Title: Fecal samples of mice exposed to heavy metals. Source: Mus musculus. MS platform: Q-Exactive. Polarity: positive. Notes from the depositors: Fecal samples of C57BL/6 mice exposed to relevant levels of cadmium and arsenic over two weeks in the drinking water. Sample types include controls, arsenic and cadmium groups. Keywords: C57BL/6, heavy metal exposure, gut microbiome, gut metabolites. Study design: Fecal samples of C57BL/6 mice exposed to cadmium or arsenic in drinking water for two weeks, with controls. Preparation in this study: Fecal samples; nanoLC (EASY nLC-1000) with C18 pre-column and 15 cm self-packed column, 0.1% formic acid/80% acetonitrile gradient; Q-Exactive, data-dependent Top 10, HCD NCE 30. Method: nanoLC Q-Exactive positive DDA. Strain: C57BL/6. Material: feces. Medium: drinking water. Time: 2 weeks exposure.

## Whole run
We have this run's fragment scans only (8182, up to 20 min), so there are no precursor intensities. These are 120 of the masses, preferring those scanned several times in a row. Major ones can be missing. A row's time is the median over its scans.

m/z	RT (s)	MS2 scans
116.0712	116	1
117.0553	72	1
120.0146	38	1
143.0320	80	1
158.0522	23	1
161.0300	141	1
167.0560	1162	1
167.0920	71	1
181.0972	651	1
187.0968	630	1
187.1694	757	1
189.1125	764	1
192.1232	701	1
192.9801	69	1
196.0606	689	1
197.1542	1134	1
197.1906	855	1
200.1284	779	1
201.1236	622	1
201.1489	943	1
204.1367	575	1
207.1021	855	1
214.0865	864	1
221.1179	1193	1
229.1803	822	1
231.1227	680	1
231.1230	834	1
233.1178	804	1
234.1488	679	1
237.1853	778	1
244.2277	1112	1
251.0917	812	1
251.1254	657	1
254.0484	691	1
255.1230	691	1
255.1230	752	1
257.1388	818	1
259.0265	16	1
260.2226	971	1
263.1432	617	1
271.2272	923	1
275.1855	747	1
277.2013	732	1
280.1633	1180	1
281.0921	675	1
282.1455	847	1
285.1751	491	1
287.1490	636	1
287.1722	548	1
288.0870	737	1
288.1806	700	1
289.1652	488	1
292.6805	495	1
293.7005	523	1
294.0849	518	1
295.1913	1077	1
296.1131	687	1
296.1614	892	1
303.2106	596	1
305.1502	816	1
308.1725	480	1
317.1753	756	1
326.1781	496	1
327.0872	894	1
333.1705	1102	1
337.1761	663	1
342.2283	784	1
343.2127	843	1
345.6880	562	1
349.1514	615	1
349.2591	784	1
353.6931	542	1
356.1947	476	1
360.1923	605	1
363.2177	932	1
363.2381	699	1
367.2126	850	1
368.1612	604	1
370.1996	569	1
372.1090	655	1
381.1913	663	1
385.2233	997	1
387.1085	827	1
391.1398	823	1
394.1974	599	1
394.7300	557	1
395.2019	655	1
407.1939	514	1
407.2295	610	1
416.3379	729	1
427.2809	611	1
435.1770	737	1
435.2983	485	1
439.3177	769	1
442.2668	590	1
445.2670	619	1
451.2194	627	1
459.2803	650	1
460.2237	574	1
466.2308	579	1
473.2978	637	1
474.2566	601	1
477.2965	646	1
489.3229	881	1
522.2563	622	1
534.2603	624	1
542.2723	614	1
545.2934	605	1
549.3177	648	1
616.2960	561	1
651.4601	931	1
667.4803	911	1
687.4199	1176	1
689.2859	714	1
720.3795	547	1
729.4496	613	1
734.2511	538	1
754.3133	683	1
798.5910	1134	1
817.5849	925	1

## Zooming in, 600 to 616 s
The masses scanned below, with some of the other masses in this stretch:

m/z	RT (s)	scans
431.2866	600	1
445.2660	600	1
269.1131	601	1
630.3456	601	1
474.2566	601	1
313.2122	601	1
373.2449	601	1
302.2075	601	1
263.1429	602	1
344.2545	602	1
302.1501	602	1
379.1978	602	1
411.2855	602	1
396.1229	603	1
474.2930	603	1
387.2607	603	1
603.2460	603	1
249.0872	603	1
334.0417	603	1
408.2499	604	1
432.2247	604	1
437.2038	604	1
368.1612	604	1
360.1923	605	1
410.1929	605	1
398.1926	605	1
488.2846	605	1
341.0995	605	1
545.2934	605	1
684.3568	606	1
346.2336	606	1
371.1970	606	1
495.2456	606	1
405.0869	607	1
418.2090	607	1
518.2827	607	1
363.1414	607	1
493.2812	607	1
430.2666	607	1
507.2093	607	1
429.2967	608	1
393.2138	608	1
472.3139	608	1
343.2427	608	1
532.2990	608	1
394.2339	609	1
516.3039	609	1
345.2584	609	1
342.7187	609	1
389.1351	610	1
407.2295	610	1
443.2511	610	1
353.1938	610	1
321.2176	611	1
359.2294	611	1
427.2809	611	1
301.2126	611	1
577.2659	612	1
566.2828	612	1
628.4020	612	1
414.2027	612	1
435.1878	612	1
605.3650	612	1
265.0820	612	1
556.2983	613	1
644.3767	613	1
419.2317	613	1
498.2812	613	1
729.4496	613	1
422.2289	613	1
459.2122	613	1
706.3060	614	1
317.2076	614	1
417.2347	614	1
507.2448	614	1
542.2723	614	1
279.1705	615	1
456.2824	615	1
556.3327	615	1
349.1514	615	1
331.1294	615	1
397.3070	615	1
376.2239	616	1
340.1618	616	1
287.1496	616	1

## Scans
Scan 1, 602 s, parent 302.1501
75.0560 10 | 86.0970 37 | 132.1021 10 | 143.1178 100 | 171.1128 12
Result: [M+H]+ of C16H19N3O3; a weak lead is trp-pro, NC(Cc1c[nH]c2ccccc12)C(=O)N1CCCC1C(=O)O or something close to it.
Peak formulas, by exact mass:
- 75.0560: C2H7N2O+
- 86.0970: C5H12N+
- 132.1021: C6H14NO2+
- 143.1178: C7H15N2O+
- 171.1128: C8H15N2O2+

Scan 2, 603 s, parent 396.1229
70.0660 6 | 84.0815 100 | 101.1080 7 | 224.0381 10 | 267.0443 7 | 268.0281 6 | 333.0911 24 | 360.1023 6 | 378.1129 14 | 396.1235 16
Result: Ion formula probably C17H22N3O6S+.
Peak formulas, by exact mass:
- 70.0660: C4H8N+
- 84.0815: C5H10N+
- 101.1080: C5H13N2+
- 224.0381: C10H10NO3S+
- 267.0443: C11H11N2O4S+
- 268.0281: C11H10NO5S+
- 333.0911: C16H17N2O4S+ (loss of CH5NO2)
- 360.1023: C17H18N3O4S+ (loss of 2 H2O)
- 378.1129: C17H20N3O5S+ (loss of H2O)
- 396.1235: C17H22N3O6S+ (precursor)

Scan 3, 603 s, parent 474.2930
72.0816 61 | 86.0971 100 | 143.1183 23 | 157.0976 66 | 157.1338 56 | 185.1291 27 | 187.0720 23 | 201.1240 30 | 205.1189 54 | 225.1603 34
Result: C21H40N5O7+; most likely C21H39N5O7 as [M+H]+. No structure assigned.
Peak formulas, by exact mass:
- 72.0816: C4H10N+
- 86.0971: C5H12N+
- 143.1183: C7H15N2O+
- 157.0976: C7H13N2O2+
- 157.1338: C8H17N2O+
- 185.1291: C9H17N2O2+
- 187.0720: C7H11N2O4+
- 201.1240: C9H17N2O3+
- 205.1189: C8H17N2O4+
- 225.1603: C12H21N2O2+

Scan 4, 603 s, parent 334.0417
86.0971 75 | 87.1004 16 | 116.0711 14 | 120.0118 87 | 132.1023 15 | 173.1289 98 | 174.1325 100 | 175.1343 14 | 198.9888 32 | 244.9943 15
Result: C12H16NO6S2+; most likely C12H15NO6S2 as [M+H]+. No structure assigned.

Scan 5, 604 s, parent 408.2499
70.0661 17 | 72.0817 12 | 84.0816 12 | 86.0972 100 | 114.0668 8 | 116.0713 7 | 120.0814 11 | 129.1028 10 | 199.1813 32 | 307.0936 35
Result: [M+H]+ of C21H33N3O5; a weak lead is Leu-Ile-Tyr, CCC(C)C(NC(=O)C(N)CC(C)C)C(=O)NC(Cc1ccc(O)cc1)C(=O)O or something close to it.
Peak formulas, by exact mass:
- 70.0661: C4H8N+
- 72.0817: C4H10N+
- 84.0816: C5H10N+
- 86.0972: C5H12N+
- 114.0668: C4H8N3O+
- 116.0713: C5H10NO2+
- 120.0814: C8H10N+
- 129.1028: C6H13N2O+
- 199.1813: C11H23N2O+
Chance of each structure for C21H33N3O5 [M+H]+:
- Leu-Ile-Tyr, CCC(C)C(NC(=O)C(N)CC(C)C)C(=O)NC(Cc1ccc(O)cc1)C(=O)O 3%
- Leu-Leu-Tyr, CC(C)CC(N)C(=O)NC(CC(C)C)C(=O)NC(Cc1ccc(O)cc1)C(=O)O 3%
- Ile-Ile-Tyr, CCC(C)C(N)C(=O)NC(C(=O)NC(Cc1ccc(O)cc1)C(=O)O)C(C)CC 3%
- Ile-Leu-Tyr, CCC(C)C(N)C(=O)NC(CC(C)C)C(=O)NC(Cc1ccc(O)cc1)C(=O)O 3%
- none of these 88%

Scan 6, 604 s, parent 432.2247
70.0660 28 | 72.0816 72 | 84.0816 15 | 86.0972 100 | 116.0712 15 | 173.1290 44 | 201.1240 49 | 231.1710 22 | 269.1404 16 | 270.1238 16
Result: Ion formula probably C21H30N5O5+.
Peak formulas, by exact mass:
- 70.0660: C4H8N+
- 72.0816: C4H10N+
- 84.0816: C5H10N+
- 86.0972: C5H12N+
- 116.0712: C5H10NO2+
- 173.1290: C8H17N2O2+
- 201.1240: C9H17N2O3+
- 231.1710: C11H23N2O3+

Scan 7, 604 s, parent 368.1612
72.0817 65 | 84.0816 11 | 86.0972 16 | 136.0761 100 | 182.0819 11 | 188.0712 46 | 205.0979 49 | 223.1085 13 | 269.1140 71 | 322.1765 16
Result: [M+H]+ of C20H21N3O4; a weak lead is YW dipeptide, NC(Cc1ccc(O)cc1)C(=O)NC(Cc1c[nH]c2ccccc12)C(=O)O or something close to it.
Peak formulas, by exact mass:
- 72.0817: C4H10N+
- 84.0816: C5H10N+
- 86.0972: C5H12N+
- 136.0761: C8H10NO+
- 182.0819: C9H12NO3+
- 188.0712: C11H10NO2+
- 205.0979: C11H13N2O2+
- 223.1085: C11H15N2O3+
Chance of each structure for C20H21N3O4 [M+H]+:
- YW dipeptide, NC(Cc1ccc(O)cc1)C(=O)NC(Cc1c[nH]c2ccccc12)C(=O)O 30%
- NC(Cc1ccc(O)cc1)C(=O)OC(=O)C(N)Cc1c[nH]c2ccccc12 3%
- none of these 67%

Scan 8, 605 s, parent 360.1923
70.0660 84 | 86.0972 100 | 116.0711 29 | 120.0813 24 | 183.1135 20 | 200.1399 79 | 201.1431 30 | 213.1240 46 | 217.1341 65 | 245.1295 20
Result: [M+H]+ of C19H25N3O4; a weak lead is Phe-Pro-Pro, NC(Cc1ccccc1)C(=O)N1CCCC1C(=O)N1CCCC1C(=O)O or something close to it.
Peak formulas, by exact mass:
- 70.0660: C4H8N+
- 86.0972: C5H12N+
- 116.0711: C5H10NO2+
- 120.0813: C8H10N+
- 183.1135: C9H15N2O2+
- 200.1399: C9H18N3O2+
- 213.1240: C10H17N2O3+
- 217.1341: C13H17N2O+
- 245.1295: C14H17N2O2+

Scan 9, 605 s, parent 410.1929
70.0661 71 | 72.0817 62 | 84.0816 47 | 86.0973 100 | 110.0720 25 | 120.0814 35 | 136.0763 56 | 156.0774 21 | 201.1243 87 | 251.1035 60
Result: [M+H]+ of C19H27N3O7; a weak lead is Asp-Leu-Tyr, CC(C)CC(NC(=O)C(N)CC(=O)O)C(=O)NC(Cc1ccc(O)cc1)C(=O)O or something close to it. Class: Polypeptides.
Peak formulas, by exact mass:
- 70.0661: C4H8N+
- 72.0817: C4H10N+
- 84.0816: C5H10N+
- 86.0973: C5H12N+
- 110.0720: C5H8N3+
- 120.0814: C8H10N+
- 136.0763: C8H10NO+
- 156.0774: C6H10N3O2+
- 201.1243: C9H17N2O3+
- 251.1035: C12H15N2O4+

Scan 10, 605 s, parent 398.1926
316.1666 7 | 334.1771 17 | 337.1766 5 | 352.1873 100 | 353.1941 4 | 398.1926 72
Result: Ion formula probably C18H28N3O7+.
Peak formulas, by exact mass:
- 316.1666: C17H22N3O3+
- 334.1771: C17H24N3O4+ (loss of CH2O2 + H2O)
- 337.1766: C17H25N2O5+ (loss of CH3NO2)
- 352.1873: C17H26N3O5+ (loss of CH2O2)
- 398.1926: C18H28N3O7+ (precursor)

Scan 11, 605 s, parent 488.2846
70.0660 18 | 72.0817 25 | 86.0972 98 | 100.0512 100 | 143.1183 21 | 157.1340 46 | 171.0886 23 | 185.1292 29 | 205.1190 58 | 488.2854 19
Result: Low-mass fragments fit 171.0886 C6H11N4O2+, 100.0512 C3H6N3O+, 86.0972 C5H12N+, 72.0817 C4H10N+, 70.0660 C4H8N+.

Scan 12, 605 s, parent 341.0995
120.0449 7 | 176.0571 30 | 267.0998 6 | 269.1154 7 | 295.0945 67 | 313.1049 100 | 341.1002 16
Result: [M+H]+ of C15H12N6O4; best candidate, uncertain: Nc1nc2ncc(CN(C=O)c3ccc(C(=O)O)cc3)nc2c(=O)[nH]1.
Peak formulas, by exact mass:
- 120.0449: C7H6NO+
- 176.0571: C7H6N5O+
- 267.0998: C13H11N6O+ (loss of C2H2O3)
- 269.1154: C13H13N6O+ (loss of C2O3)
- 295.0945: C14H11N6O2+ (loss of CH2O2)
- 313.1049: C14H13N6O3+ (loss of CO)
- 341.1002: C15H13N6O4+ (precursor)
Chance of each structure for C15H12N6O4 [M+H]+:
- Nc1nc2ncc(CN(C=O)c3ccc(C(=O)O)cc3)nc2c(=O)[nH]1 55%
- Nc1nc2ncc(CNc3ccc(C(=O)C(=O)O)cc3)nc2c(=O)[nH]1 5%
- none of these 40%

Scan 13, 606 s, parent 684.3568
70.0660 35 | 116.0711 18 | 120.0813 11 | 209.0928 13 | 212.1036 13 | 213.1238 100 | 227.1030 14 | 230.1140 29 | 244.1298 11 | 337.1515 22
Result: C30H50N7O11+; most likely C30H49N7O11 as [M+H]+. No structure assigned.
Peak formulas, by exact mass:
- 70.0660: C4H8N+
- 116.0711: C5H10NO2+
- 120.0813: C8H10N+
- 209.0928: C10H13N2O3+
- 212.1036: C9H14N3O3+
- 213.1238: C10H17N2O3+
- 227.1030: C10H15N2O4+
- 230.1140: C9H16N3O4+
- 244.1298: C10H18N3O4+
Chance of each structure for C30H49N7O11 [M+H]+:
- CC(=O)NC(C(=O)NC(C(=O)NC(CCC(N)=O)C(=O)NC(C(=O)N1CCCC1C(=O)N1CCCC1C(=O)O)C(C)C)C(C)O)C(C)O (in silico) 20%
- none of these 80%

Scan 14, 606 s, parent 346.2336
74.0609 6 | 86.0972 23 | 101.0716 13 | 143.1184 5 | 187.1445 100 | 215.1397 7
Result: [M+H]+ of C16H31N3O5; a weak lead is Thr-Ile-Leu, CCC(C)C(NC(=O)C(N)C(C)O)C(=O)NC(CC(C)C)C(=O)O or something close to it. Class: Polypeptides.
Peak formulas, by exact mass:
- 74.0609: C3H8NO+
- 86.0972: C5H12N+
- 101.0716: C4H9N2O+
- 143.1184: C7H15N2O+
- 187.1445: C9H19N2O2+
- 215.1397: C10H19N2O3+
Chance of each structure for C16H31N3O5 [M+H]+:
- Thr-Ile-Leu, CCC(C)C(NC(=O)C(N)C(C)O)C(=O)NC(CC(C)C)C(=O)O 4%
- Thr-Ile-Ile, CCC(C)C(NC(=O)C(NC(=O)C(N)C(C)O)C(C)CC)C(=O)O 4%
- Thr-Leu-Leu, CC(C)CC(NC(=O)C(CC(C)C)NC(=O)C(N)C(C)O)C(=O)O 4%
- Thr-Leu-Ile, CCC(C)C(NC(=O)C(CC(C)C)NC(=O)C(N)C(C)O)C(=O)O 4%
- none of these 84%

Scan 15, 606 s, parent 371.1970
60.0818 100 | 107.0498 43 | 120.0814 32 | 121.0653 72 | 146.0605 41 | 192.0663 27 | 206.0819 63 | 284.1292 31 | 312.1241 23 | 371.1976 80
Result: C21H27N2O4+; most likely C21H27N2O4 as [M]+. No structure assigned.
Peak formulas, by exact mass:
- 60.0818: C3H10N+
- 107.0498: C7H7O+
- 120.0814: C8H10N+
- 121.0653: C8H9O+
- 146.0605: C9H8NO+
- 192.0663: C10H10NO3+
- 206.0819: C11H12NO3+
- 284.1292: C17H18NO3+ (loss of C4H9NO)
- 312.1241: C18H18NO4+ (loss of C3H9N)
- 371.1976: C21H27N2O4+ (precursor)
Chance of each structure for C21H27N2O4 [M]+:
- C[N+](C)(C)C(Cc1ccc(O)cc1)C(=O)NC(Cc1ccccc1)C(=O)O (in silico) 22%
- none of these 78%

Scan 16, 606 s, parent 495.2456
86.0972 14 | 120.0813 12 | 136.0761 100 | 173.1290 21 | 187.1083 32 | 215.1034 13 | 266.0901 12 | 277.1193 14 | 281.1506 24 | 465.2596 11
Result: Low-mass fragments fit 120.0813 C8H10N+, 86.0972 C5H12N+.

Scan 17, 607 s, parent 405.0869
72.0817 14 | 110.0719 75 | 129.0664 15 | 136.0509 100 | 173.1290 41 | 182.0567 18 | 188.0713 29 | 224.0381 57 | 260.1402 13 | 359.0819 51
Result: Losses from the precursor: CH2O2 to 359.0819. Low-mass fragments fit 129.0664 C5H9N2O2+, 110.0719 C5H8N3+, 72.0817 C4H10N+. Tentative formulas, best first: C17H17N4O6S+ 0.48.

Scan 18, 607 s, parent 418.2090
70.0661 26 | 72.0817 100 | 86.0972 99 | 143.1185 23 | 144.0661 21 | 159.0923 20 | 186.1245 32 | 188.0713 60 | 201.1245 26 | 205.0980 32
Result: [M+H]+ of C20H27N5O5; a weak lead is CC(C)C(NC(=O)C(N)CC(N)=O)C(=O)NC(Cc1c[nH]c2ccccc12)C(=O)O or something close to it.
Peak formulas, by exact mass:
- 70.0661: C4H8N+
- 72.0817: C4H10N+
- 86.0972: C5H12N+
- 143.1185: C7H15N2O+
- 144.0661: C6H10NO3+
- 159.0923: C10H11N2+
- 186.1245: C8H16N3O2+
- 188.0713: C11H10NO2+
- 201.1245: C9H17N2O3+
- 205.0980: C11H13N2O2+
Chance of each structure for C20H27N5O5 [M+H]+:
- CC(C)C(NC(=O)C(N)CC(N)=O)C(=O)NC(Cc1c[nH]c2ccccc12)C(=O)O 35%
- none of these 65%

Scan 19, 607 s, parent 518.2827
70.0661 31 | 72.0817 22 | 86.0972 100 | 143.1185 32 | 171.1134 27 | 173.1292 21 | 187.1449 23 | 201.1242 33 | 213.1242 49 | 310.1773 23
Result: C22H40N5O9+; most likely C22H39N5O9 as [M+H]+. No structure assigned. This scan alone may not settle the call.
Peak formulas, by exact mass:
- 70.0661: C4H8N+
- 72.0817: C4H10N+
- 86.0972: C5H12N+
- 143.1185: C7H15N2O+
- 171.1134: C8H15N2O2+
- 173.1292: C8H17N2O2+
- 187.1449: C9H19N2O2+
- 201.1242: C9H17N2O3+
- 213.1242: C10H17N2O3+
- 310.1773: C15H24N3O4+

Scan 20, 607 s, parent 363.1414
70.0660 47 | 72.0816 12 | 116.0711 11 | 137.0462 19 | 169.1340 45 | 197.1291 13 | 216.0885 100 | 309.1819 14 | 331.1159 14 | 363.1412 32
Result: Losses from the precursor: CH4O to 331.1159. Low-mass fragments fit 116.0711 C5H10NO2+, 72.0816 C4H10N+, 70.0660 C4H8N+. Tentative formulas, best first: C14H23N2O9+ 0.30; C15H27N2O4S2+ 0.11.

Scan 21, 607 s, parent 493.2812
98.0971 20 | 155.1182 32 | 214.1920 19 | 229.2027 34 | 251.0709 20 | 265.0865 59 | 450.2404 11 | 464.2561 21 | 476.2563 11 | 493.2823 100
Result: [M+H]+ of C28H36N4O4; a weak lead is O=C1C2c3cc(ccc3OC2c2ccc(O)cc2)C2CC(O)=NCCCN1CCCCNCCCN2 or something close to it.
Peak formulas, by exact mass:
- 98.0971: C6H12N+
- 155.1182: C8H15N2O+
- 214.1920: C11H24N3O+
- 229.2027: C11H25N4O+
- 251.0709: C16H11O3+
- 265.0865: C17H13O3+
- 450.2404: C26H32N3O4+ (loss of C2H5N)
- 464.2561: C27H34N3O4+ (loss of CH3N)
- 476.2563: C28H34N3O4+ (loss of NH3)
- 493.2823: C28H37N4O4+ (precursor)
Chance of each structure for C28H36N4O4 [M+H]+:
- O=C1C2c3cc(ccc3OC2c2ccc(O)cc2)C2CC(O)=NCCCN1CCCCNCCCN2 35%
- O=C1CC2NCCCNCCCCN(CCCN1)C(=O)C=Cc1ccc(O)c(c1)Oc1ccc2cc1 12%
- O=C1CC2NCCCNCCCCN(CCCN1)C(=O)C1c3c(cccc32)OC1c1ccc(O)cc1 11%
- O=C1CC2NCCCCNCCCN(CCCN1)C(=O)C1c3cc2ccc3OC1c1ccc(O)cc1 6%
- none of these 36%

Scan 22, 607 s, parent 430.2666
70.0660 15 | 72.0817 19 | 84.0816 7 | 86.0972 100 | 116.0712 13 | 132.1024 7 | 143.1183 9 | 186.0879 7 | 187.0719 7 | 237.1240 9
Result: C19H36N5O6+; most likely C19H35N5O6 as [M+H]+. No structure assigned.
Peak formulas, by exact mass:
- 70.0660: C4H8N+
- 72.0817: C4H10N+
- 84.0816: C5H10N+
- 86.0972: C5H12N+
- 116.0712: C5H10NO2+
- 132.1024: C6H14NO2+
- 143.1183: C7H15N2O+
- 186.0879: C7H12N3O3+
- 187.0719: C7H11N2O4+
- 237.1240: C12H17N2O3+

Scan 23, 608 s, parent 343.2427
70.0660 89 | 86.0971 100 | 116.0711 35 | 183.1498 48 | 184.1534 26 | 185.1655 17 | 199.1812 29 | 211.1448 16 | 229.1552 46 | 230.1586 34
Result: Ion formula probably C17H32N3O4+. What was isolated is the M+1 isotope of that ion.

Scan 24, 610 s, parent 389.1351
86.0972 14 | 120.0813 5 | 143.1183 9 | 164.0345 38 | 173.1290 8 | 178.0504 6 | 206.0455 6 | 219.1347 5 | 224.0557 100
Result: C19H21N2O7+; most likely C19H20N2O7 as [M+H]+. No structure assigned.
Peak formulas, by exact mass:
- 86.0972: C5H12N+
- 120.0813: C8H10N+
- 143.1183: C7H15N2O+
- 164.0345: C8H6NO3+
- 178.0504: C9H8NO3+
- 206.0455: C10H8NO4+
- 224.0557: C10H10NO5+

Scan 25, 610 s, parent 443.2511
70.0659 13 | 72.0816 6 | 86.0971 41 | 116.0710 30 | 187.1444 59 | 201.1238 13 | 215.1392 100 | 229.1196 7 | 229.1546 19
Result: C20H35N4O7+; most likely C20H34N4O7 as [M+H]+. No structure assigned.
Peak formulas, by exact mass:
- 70.0659: C4H8N+
- 72.0816: C4H10N+
- 86.0971: C5H12N+
- 116.0710: C5H10NO2+
- 187.1444: C9H19N2O2+
- 201.1238: C9H17N2O3+
- 215.1392: C10H19N2O3+
- 229.1196: C10H17N2O4+

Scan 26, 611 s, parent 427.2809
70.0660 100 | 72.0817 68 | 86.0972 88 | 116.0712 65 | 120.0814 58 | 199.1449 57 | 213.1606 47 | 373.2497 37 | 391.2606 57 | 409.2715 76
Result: Ion formula probably C22H39N2O6+.
Peak formulas, by exact mass:
- 70.0660: C4H8N+
- 72.0817: C4H10N+
- 86.0972: C5H12N+
- 116.0712: C5H10NO2+
- 120.0814: C8H10N+
- 199.1449: C10H19N2O2+
- 213.1606: C11H21N2O2+
- 373.2497: C22H33N2O3+ (loss of 3 H2O)
- 391.2606: C22H35N2O4+ (loss of 2 H2O)
- 409.2715: C22H37N2O5+ (loss of H2O)

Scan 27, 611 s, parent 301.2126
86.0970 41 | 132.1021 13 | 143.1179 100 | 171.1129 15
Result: Ion formula probably C15H29N2O4+. This scan alone may not settle the call.
Peak formulas, by exact mass:
- 86.0970: C5H12N+
- 132.1021: C6H14NO2+
- 143.1179: C7H15N2O+
- 171.1129: C8H15N2O2+

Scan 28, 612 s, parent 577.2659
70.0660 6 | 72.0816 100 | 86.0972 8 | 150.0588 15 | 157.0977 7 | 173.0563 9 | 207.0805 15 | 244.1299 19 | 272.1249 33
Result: Composition C23H41N6O9S+; not identified further.
Peak formulas, by exact mass:
- 70.0660: C4H8N+
- 72.0816: C4H10N+
- 86.0972: C5H12N+
- 150.0588: C5H12NO2S+
- 157.0977: C7H13N2O2+
- 173.0563: C6H9N2O4+
- 207.0805: C7H15N2O3S+
- 244.1299: C10H18N3O4+
- 272.1249: C11H18N3O5+

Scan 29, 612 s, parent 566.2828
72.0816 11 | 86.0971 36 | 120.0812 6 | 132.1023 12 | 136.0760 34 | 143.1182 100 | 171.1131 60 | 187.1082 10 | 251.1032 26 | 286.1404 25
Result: Composition C26H40N5O9+; not identified further.
Peak formulas, by exact mass:
- 72.0816: C4H10N+
- 86.0971: C5H12N+
- 120.0812: C8H10N+
- 132.1023: C6H14NO2+
- 136.0760: C8H10NO+
- 143.1182: C7H15N2O+
- 171.1131: C8H15N2O2+
- 187.1082: C8H15N2O3+
- 251.1032: C12H15N2O4+
- 286.1404: C12H20N3O5+

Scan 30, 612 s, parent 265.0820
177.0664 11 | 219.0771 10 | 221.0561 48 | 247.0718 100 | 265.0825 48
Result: C12H13N2O5+; most likely C12H12N2O5 as [M+H]+. No structure assigned.
Peak formulas, by exact mass:
- 177.0664: C9H9N2O2+ (loss of C3H4O3)
- 219.0771: C11H11N2O3+ (loss of CH2O2)
- 221.0561: C10H9N2O4+ (loss of C2H4O)
- 247.0718: C12H11N2O4+ (loss of H2O)
- 265.0825: C12H13N2O5+ (precursor)
Chance of each structure for C12H12N2O5 [M+H]+:
- temodox, Cc1c(C(=O)OCCO)[n+]([O-])c2ccccc2[n+]1[O-] 34%
- none of these 66%

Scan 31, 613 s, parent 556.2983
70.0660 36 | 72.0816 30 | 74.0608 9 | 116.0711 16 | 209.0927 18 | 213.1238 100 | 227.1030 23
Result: Composition C25H42N5O9+; not identified further.
Peak formulas, by exact mass:
- 70.0660: C4H8N+
- 72.0816: C4H10N+
- 74.0608: C3H8NO+
- 116.0711: C5H10NO2+
- 209.0927: C10H13N2O3+
- 213.1238: C10H17N2O3+
- 227.1030: C10H15N2O4+

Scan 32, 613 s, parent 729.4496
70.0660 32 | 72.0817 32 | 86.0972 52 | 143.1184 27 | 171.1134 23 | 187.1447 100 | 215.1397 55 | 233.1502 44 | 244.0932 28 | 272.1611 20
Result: Low-mass fragments fit 86.0972 C5H12N+, 72.0817 C4H10N+, 70.0660 C4H8N+.

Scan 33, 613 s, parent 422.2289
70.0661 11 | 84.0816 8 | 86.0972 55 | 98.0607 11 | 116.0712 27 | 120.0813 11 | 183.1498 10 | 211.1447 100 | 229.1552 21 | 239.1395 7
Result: C21H32N3O6+; most likely C21H31N3O6 as [M+H]+. No structure assigned. Class: Carboxylic acids and derivatives.
Peak formulas, by exact mass:
- 70.0661: C4H8N+
- 84.0816: C5H10N+
- 86.0972: C5H12N+
- 98.0607: C5H8NO+
- 116.0712: C5H10NO2+
- 120.0813: C8H10N+
- 183.1498: C10H19N2O+
- 211.1447: C11H19N2O2+
- 229.1552: C11H21N2O3+
- 239.1395: C12H19N2O3+

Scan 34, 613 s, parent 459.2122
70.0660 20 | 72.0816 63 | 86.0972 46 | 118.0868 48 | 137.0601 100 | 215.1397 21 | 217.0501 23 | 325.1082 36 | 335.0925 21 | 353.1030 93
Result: Low-mass fragments fit 118.0868 C5H12NO2+, 86.0972 C5H12N+, 72.0816 C4H10N+, 70.0660 C4H8N+.

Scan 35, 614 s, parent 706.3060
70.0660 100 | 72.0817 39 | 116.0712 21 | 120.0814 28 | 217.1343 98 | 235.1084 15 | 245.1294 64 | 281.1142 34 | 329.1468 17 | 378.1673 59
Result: Low-mass fragments fit 120.0814 C8H10N+, 116.0712 C5H10NO2+, 72.0817 C4H10N+, 70.0660 C4H8N+.

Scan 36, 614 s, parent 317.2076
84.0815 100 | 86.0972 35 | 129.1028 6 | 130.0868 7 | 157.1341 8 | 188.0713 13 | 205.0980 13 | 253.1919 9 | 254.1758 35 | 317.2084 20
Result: C15H29N2O5+; most likely C15H28N2O5 as [M+H]+. No structure assigned. Class: Carboxylic acids and derivatives.
Peak formulas, by exact mass:
- 84.0815: C5H10N+
- 86.0972: C5H12N+
- 129.1028: C6H13N2O+
- 130.0868: C6H12NO2+
- 157.1341: C8H17N2O+
- 253.1919: C14H25N2O2+ (loss of CH2O2 + H2O)
- 254.1758: C14H24NO3+ (loss of CH5NO2)
- 317.2084: C15H29N2O5+ (precursor)
Chance of each structure for C15H28N2O5 [M+H]+:
- 9-[[(5S)-5-amino-5-carboxypentyl]amino]-9-oxononanoic acid, NC(CCCCNC(=O)CCCCCCCC(=O)O)C(=O)O 19%
- 9-[[(1S)-5-amino-1-carboxypentyl]amino]-9-oxononanoic acid, NCCCCC(NC(=O)CCCCCCCC(=O)O)C(=O)O (in silico) 6%
- none of these 75%

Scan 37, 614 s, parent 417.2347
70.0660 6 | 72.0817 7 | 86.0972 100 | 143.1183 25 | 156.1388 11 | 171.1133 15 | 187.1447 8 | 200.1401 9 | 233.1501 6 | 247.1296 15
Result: C18H33N4O7+; most likely C18H32N4O7 as [M+H]+. No structure assigned.
Peak formulas, by exact mass:
- 70.0660: C4H8N+
- 72.0817: C4H10N+
- 86.0972: C5H12N+
- 143.1183: C7H15N2O+
- 156.1388: C9H18NO+
- 171.1133: C8H15N2O2+
- 187.1447: C9H19N2O2+
- 200.1401: C9H18N3O2+
- 233.1501: C10H21N2O4+
- 247.1296: C10H19N2O5+

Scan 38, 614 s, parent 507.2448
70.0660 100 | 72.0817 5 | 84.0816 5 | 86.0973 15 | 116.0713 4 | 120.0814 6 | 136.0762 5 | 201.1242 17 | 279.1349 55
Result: C24H35N4O8+; most likely C24H34N4O8 as [M+H]+. No structure assigned.
Peak formulas, by exact mass:
- 70.0660: C4H8N+
- 72.0817: C4H10N+
- 84.0816: C5H10N+
- 86.0973: C5H12N+
- 116.0713: C5H10NO2+
- 120.0814: C8H10N+
- 136.0762: C8H10NO+
- 201.1242: C9H17N2O3+
- 279.1349: C14H19N2O4+

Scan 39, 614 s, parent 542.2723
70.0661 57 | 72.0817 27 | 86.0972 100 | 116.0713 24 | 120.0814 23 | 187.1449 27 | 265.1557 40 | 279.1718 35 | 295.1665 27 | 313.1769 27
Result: C25H40N3O10+; most likely C25H39N3O10 as [M+H]+. No structure assigned.
Peak formulas, by exact mass:
- 70.0661: C4H8N+
- 72.0817: C4H10N+
- 86.0972: C5H12N+
- 116.0713: C5H10NO2+
- 120.0814: C8H10N+
- 187.1449: C9H19N2O2+
- 265.1557: C14H21N2O3+
- 279.1718: C15H23N2O3+
- 295.1665: C15H23N2O4+
- 313.1769: C15H25N2O5+
Chance of each structure for C25H39N3O10 [M+H]+:
- CC(C)CC(NC(=O)C(NCC(=O)C(O)C(O)C(O)CO)C(C)O)C(=O)NC(Cc1ccccc1)C(=O)O (in silico) 16%
- CCC(C)C(NC(=O)C(NCC(=O)C(O)C(O)C(O)CO)C(C)O)C(=O)NC(Cc1ccccc1)C(=O)O (in silico) 3%
- none of these 81%

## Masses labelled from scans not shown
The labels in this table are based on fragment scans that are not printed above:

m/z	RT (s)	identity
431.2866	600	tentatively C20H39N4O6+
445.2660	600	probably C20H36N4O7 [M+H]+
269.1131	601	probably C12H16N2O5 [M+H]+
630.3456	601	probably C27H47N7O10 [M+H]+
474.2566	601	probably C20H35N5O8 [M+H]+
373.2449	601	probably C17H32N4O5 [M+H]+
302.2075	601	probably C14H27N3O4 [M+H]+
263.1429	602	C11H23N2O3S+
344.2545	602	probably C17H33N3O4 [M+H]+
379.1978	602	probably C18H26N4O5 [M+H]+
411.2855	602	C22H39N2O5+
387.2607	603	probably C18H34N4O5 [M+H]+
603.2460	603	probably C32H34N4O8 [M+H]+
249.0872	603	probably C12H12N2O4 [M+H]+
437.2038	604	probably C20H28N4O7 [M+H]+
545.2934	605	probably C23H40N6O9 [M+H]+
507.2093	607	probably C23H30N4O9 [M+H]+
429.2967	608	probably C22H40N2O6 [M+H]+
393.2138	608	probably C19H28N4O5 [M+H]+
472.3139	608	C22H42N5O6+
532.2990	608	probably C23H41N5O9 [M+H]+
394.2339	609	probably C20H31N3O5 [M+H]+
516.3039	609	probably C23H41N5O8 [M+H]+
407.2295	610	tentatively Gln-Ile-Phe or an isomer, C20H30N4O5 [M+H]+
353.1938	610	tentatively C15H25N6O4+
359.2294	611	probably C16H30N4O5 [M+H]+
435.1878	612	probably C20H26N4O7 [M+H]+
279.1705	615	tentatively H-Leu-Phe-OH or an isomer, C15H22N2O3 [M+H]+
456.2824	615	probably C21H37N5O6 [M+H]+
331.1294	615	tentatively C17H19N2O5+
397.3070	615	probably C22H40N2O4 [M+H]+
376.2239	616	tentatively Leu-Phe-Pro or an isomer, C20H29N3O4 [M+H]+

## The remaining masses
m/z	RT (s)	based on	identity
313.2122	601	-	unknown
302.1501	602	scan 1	tentatively trp-pro or an isomer, C16H19N3O3 [M+H]+
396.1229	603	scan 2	tentatively C17H22N3O6S+
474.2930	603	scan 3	probably C21H39N5O7 [M+H]+
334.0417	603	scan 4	probably C12H15NO6S2 [M+H]+
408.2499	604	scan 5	tentatively Leu-Ile-Tyr or an isomer, C21H33N3O5 [M+H]+
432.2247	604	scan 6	tentatively C21H30N5O5+
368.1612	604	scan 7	tentatively YW dipeptide or an isomer, C20H21N3O4 [M+H]+
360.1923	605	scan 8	tentatively Phe-Pro-Pro or an isomer, C19H25N3O4 [M+H]+
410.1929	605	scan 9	tentatively Asp-Leu-Tyr or an isomer, C19H27N3O7 [M+H]+
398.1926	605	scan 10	tentatively C18H28N3O7+
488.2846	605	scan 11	unknown
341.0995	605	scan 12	tentatively Nc1nc2ncc(CN(C=O)c3ccc(C(=O)O)cc3)nc2c(=O)[nH]1, C15H12N6O4 [M+H]+
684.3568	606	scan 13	probably C30H49N7O11 [M+H]+
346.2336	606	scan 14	tentatively Thr-Ile-Leu or an isomer, C16H31N3O5 [M+H]+
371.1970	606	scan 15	probably C21H27N2O4 [M]+
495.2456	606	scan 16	unknown
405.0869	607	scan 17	unknown
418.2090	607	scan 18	tentatively CC(C)C(NC(=O)C(N)CC(N)=O)C(=O)NC(Cc1c[nH]c2ccccc12)C(=O)O or an isomer, C20H27N5O5 [M+H]+
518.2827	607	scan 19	probably C22H39N5O9 [M+H]+
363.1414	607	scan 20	unknown
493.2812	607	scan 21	tentatively O=C1C2c3cc(ccc3OC2c2ccc(O)cc2)C2CC(O)=NCCCN1CCCCNCCCN2 or an isomer, C28H36N4O4 [M+H]+
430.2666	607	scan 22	probably C19H35N5O6 [M+H]+
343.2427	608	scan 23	perhaps an isotope peak of C17H32N3O4+
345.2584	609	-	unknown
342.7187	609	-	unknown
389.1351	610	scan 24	probably C19H20N2O7 [M+H]+
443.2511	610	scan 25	probably C20H34N4O7 [M+H]+
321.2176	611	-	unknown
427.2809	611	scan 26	tentatively C22H39N2O6+
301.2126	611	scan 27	tentatively C15H29N2O4+
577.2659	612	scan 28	C23H41N6O9S+
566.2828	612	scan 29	C26H40N5O9+
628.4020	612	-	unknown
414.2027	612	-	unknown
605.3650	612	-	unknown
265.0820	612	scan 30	probably C12H12N2O5 [M+H]+
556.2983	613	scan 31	C25H42N5O9+
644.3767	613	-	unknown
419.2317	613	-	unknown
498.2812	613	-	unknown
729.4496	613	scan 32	unknown
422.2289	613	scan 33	probably C21H31N3O6 [M+H]+
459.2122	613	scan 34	unknown
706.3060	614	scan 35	unknown
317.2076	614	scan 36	probably C15H28N2O5 [M+H]+
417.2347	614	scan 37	probably C18H32N4O7 [M+H]+
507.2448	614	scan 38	probably C24H34N4O8 [M+H]+
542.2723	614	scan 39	probably C25H39N3O10 [M+H]+
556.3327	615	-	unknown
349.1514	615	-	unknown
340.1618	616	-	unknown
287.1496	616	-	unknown